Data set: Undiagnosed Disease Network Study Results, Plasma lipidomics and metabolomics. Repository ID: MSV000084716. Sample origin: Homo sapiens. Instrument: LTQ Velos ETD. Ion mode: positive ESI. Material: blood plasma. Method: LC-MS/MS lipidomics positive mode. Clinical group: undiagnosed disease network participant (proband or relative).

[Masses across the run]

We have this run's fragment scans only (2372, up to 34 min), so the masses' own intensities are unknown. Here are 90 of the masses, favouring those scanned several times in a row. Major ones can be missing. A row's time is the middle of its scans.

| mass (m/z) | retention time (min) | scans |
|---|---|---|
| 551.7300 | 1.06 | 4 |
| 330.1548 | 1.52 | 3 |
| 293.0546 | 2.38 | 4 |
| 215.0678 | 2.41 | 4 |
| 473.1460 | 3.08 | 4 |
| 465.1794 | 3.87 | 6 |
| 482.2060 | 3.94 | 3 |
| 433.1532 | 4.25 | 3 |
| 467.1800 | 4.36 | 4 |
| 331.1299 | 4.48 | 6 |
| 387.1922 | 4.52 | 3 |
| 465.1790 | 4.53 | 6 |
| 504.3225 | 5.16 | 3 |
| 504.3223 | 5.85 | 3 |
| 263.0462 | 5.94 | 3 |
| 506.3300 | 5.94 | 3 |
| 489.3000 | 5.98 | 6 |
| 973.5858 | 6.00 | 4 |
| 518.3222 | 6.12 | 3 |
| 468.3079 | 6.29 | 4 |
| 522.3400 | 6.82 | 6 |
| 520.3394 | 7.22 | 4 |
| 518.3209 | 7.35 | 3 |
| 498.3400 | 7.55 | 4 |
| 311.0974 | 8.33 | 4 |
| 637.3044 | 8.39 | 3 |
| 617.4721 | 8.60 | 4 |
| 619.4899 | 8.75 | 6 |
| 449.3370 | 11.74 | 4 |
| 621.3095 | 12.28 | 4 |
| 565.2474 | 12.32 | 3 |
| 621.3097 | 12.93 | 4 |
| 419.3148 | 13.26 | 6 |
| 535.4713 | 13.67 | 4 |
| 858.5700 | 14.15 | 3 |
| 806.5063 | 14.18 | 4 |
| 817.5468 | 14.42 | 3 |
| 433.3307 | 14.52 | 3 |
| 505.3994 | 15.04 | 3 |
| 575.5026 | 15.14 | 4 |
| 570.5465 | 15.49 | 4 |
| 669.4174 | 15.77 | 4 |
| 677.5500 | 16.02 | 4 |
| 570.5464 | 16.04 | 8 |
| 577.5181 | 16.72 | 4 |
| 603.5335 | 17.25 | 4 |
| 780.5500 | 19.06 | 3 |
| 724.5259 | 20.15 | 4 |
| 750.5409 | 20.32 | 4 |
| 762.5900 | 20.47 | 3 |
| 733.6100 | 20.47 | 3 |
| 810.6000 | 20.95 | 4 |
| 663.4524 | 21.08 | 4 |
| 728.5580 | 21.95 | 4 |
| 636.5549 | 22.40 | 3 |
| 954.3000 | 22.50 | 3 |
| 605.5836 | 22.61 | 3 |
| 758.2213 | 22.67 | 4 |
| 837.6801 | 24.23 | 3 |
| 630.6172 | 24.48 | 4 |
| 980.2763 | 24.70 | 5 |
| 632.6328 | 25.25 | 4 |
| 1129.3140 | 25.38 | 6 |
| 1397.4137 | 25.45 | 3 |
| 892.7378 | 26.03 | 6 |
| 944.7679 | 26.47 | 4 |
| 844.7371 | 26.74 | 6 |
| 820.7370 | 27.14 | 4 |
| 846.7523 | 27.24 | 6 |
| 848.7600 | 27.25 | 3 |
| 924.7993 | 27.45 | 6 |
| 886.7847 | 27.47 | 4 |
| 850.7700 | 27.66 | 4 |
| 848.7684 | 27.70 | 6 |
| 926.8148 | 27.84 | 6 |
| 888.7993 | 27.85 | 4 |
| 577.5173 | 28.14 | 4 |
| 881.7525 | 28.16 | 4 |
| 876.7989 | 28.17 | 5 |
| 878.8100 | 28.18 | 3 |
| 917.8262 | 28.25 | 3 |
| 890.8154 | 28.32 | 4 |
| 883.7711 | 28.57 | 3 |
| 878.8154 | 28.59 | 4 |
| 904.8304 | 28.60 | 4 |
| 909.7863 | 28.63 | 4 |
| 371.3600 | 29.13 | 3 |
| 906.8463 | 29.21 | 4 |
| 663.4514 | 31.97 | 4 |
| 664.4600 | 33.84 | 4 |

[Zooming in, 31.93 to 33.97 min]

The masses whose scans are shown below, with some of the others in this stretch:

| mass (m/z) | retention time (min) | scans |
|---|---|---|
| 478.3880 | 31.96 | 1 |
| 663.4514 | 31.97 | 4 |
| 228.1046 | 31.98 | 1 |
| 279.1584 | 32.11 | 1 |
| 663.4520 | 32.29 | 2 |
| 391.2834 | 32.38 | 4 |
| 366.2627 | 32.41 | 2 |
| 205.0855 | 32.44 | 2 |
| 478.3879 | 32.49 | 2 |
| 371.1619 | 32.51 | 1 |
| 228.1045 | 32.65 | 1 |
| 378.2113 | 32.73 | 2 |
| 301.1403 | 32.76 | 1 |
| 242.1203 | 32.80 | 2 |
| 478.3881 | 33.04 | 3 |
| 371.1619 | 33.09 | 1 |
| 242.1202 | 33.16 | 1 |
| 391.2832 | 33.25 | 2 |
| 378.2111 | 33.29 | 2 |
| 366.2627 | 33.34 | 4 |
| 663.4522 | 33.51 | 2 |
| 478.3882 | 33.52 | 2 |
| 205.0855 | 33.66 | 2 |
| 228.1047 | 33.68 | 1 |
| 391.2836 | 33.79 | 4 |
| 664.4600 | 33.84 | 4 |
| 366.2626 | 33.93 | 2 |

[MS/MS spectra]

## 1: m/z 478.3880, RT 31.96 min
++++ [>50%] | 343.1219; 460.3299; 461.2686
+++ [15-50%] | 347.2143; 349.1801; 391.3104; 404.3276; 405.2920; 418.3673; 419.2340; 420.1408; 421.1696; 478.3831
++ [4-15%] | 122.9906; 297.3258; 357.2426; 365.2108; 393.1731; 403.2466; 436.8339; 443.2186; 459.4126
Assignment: Tentative composition C29H52NO4+. This scan alone may not settle the call. Much of the strong signal is not assigned to this ion.

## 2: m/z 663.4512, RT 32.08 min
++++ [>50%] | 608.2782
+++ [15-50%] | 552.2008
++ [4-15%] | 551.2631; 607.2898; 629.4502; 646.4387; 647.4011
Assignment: Ion formula C42H64O4P+; adduct and structure open. This scan alone may not settle the call. Much of the strong signal is not assigned to this ion.

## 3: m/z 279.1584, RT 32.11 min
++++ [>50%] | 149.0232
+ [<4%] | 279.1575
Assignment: C16H23O4+; most likely C16H22O4 as [M+H]+. No structure assigned. Class: Benzene and substituted derivatives.
Ranked candidates for C16H22O4 [M+H]+:
Dibutyl phthalate, CCCCOC(=O)c1ccccc1C(=O)OCCCC: 0.27
Diisobutyl phthalate, CC(C)COC(=O)c1ccccc1C(=O)OCC(C)C: 0.07
Octyl hydrogen phthalate, CCCCCCCCOC(=O)c1ccccc1C(=O)O: 0.07
not listed: 0.59
Assigned peaks:
279.1575: C16H23O4+ precursor
149.0232: C8H5O3+

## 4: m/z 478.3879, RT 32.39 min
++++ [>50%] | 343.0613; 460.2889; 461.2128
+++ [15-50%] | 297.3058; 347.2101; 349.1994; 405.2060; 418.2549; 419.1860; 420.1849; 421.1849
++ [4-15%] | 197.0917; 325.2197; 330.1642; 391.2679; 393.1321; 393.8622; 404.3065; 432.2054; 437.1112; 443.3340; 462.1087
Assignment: Tentative composition C29H52NO4+. Much of the strong signal is not assigned to this ion.

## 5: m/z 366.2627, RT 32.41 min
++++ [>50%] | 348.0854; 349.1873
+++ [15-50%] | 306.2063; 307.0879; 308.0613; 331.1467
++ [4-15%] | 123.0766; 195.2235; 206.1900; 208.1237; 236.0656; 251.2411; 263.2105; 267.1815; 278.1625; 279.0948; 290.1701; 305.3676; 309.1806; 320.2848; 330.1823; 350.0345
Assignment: Tentative composition C21H36NO4+. This scan alone may not settle the call. Much of the strong signal is not assigned to this ion.

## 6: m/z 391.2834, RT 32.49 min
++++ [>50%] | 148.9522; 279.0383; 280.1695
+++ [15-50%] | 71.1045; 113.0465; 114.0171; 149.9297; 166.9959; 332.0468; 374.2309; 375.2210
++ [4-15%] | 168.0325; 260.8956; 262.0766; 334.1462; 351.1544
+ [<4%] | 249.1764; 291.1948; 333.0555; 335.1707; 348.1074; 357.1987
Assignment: Ion formula C24H39O4+; adduct and structure open. This scan alone may not settle the call. Much of the strong signal is not assigned to this ion.

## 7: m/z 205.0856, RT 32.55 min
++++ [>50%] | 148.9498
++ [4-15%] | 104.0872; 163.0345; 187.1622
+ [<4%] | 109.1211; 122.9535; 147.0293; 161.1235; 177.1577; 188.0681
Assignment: Tentative composition C12H13O3+. This scan alone may not settle the call. Much of the strong signal is not assigned to this ion.

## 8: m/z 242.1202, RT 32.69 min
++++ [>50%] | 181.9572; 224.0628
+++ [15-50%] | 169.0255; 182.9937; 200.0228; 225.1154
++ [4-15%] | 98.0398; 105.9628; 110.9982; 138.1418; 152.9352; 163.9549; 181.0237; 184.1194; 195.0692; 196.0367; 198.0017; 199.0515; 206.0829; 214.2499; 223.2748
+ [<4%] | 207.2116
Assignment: Tentative composition C12H20NO2S+. This scan alone may not settle the call. Much of the strong signal is not assigned to this ion.

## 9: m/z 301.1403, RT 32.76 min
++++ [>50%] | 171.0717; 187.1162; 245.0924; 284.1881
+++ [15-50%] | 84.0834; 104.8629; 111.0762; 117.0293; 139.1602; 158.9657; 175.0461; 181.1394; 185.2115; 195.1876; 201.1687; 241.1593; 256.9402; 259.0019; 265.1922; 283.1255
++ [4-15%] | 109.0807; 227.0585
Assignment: Tentative composition C16H22NaO4+. This scan alone may not settle the call.

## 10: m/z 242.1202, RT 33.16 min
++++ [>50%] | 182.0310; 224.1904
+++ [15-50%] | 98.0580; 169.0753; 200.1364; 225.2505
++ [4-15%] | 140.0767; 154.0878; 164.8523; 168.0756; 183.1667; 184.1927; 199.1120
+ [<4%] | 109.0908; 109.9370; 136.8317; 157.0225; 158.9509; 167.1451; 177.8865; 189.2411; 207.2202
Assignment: Tentative composition C12H20NO2S+. This scan alone may not settle the call. Much of the strong signal is not assigned to this ion.

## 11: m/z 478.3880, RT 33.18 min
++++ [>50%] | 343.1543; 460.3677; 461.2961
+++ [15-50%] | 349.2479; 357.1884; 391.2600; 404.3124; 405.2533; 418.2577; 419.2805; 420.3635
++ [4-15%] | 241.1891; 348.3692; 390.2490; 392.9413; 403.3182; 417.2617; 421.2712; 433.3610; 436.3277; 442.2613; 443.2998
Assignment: Tentative composition C29H52NO4+. This scan alone may not settle the call. Much of the strong signal is not assigned to this ion.

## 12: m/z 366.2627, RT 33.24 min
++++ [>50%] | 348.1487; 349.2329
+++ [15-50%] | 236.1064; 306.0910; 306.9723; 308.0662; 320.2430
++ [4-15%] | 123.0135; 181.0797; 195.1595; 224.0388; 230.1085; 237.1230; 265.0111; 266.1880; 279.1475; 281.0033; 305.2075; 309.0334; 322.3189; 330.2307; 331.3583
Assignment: Tentative composition C21H36NO4+. Much of the strong signal is not assigned to this ion.

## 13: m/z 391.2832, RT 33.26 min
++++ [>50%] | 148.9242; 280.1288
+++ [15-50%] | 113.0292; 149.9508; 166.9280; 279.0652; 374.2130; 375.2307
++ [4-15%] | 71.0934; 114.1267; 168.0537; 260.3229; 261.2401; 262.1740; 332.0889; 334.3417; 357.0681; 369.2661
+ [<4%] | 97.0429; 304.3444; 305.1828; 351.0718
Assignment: Ion formula C24H39O4+; adduct and structure open. This scan alone may not settle the call. Much of the strong signal is not assigned to this ion.

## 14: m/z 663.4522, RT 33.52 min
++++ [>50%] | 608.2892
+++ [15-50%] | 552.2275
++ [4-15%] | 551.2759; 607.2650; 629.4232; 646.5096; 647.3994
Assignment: Ion formula C42H64O4P+; adduct and structure open. This scan alone may not settle the call. Much of the strong signal is not assigned to this ion.

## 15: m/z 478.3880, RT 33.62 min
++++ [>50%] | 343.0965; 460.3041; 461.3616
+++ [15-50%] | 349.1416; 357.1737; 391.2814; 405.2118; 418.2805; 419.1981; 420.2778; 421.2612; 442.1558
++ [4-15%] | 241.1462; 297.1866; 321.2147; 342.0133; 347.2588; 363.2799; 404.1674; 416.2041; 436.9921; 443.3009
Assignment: Tentative composition C29H52NO4+. Much of the strong signal is not assigned to this ion.

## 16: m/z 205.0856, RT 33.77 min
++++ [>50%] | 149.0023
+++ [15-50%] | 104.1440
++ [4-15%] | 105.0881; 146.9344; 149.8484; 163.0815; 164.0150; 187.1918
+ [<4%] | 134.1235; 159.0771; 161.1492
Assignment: Tentative composition C12H13O3+. This scan alone may not settle the call. Much of the strong signal is not assigned to this ion.

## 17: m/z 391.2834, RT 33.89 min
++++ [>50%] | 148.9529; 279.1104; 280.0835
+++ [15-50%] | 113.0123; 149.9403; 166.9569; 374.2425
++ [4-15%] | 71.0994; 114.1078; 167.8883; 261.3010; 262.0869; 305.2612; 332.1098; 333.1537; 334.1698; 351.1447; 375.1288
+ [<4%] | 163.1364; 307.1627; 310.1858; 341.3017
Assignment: Tentative composition C24H39O4+. Much of the strong signal is not assigned to this ion.

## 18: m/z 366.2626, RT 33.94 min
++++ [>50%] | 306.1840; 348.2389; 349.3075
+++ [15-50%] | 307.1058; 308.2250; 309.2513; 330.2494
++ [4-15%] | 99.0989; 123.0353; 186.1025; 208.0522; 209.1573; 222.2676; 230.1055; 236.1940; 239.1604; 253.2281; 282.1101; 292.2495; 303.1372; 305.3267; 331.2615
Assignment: Tentative composition C21H36NO4+. This scan alone may not settle the call. Much of the strong signal is not assigned to this ion.

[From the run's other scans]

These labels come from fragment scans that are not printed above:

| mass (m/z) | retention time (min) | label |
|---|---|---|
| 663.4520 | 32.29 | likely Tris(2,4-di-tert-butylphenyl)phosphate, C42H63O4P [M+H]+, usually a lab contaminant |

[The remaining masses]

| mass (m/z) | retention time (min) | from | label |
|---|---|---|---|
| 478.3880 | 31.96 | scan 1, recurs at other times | tentatively C29H52NO4+ (the spectrum may be mixed) (perhaps background, or a peak's tail) |
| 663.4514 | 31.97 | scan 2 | probably C42H64O4P+ (the spectrum may be mixed) |
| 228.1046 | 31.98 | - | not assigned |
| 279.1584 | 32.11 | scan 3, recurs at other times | probably C16H22O4 [M+H]+ (perhaps background, or a peak's tail) |
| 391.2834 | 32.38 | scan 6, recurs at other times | probably C24H39O4+ (the spectrum may be mixed) (perhaps background, or a peak's tail) |
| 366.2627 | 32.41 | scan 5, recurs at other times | tentatively C21H36NO4+ (the spectrum may be mixed) (perhaps background, or a peak's tail) |
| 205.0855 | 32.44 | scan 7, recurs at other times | tentatively C12H13O3+ (the spectrum may be mixed) (perhaps background, or a peak's tail) |
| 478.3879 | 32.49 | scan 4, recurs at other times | tentatively C29H52NO4+ (the spectrum may be mixed) (perhaps background, or a peak's tail) |
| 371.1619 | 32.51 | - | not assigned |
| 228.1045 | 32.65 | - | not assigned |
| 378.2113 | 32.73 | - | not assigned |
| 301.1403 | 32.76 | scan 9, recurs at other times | tentatively C16H22NaO4+ (perhaps background, or a peak's tail) |
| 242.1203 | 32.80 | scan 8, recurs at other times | tentatively C12H20NO2S+ (the spectrum may be mixed) (perhaps background, or a peak's tail) |
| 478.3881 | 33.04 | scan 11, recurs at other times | tentatively C29H52NO4+ (the spectrum may be mixed) (perhaps background, or a peak's tail) |
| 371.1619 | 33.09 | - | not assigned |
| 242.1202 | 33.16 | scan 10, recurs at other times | tentatively C12H20NO2S+ (the spectrum may be mixed) (perhaps background, or a peak's tail) |
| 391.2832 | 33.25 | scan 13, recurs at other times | probably C24H39O4+ (the spectrum may be mixed) (perhaps background, or a peak's tail) |
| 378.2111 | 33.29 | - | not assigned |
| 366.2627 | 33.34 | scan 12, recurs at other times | tentatively C21H36NO4+ (the spectrum may be mixed) (perhaps background, or a peak's tail) |
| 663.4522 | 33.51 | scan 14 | probably C42H64O4P+ (the spectrum may be mixed) |
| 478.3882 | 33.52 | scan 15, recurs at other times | tentatively C29H52NO4+ (the spectrum may be mixed) (perhaps background, or a peak's tail) |
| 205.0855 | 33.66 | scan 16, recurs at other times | tentatively C12H13O3+ (the spectrum may be mixed) (perhaps background, or a peak's tail) |
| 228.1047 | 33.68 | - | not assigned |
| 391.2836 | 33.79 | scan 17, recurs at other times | tentatively C24H39O4+ (the spectrum may be mixed) (perhaps background, or a peak's tail) |
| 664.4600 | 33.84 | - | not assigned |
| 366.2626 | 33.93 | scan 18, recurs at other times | tentatively C21H36NO4+ (the spectrum may be mixed) (perhaps background, or a peak's tail) |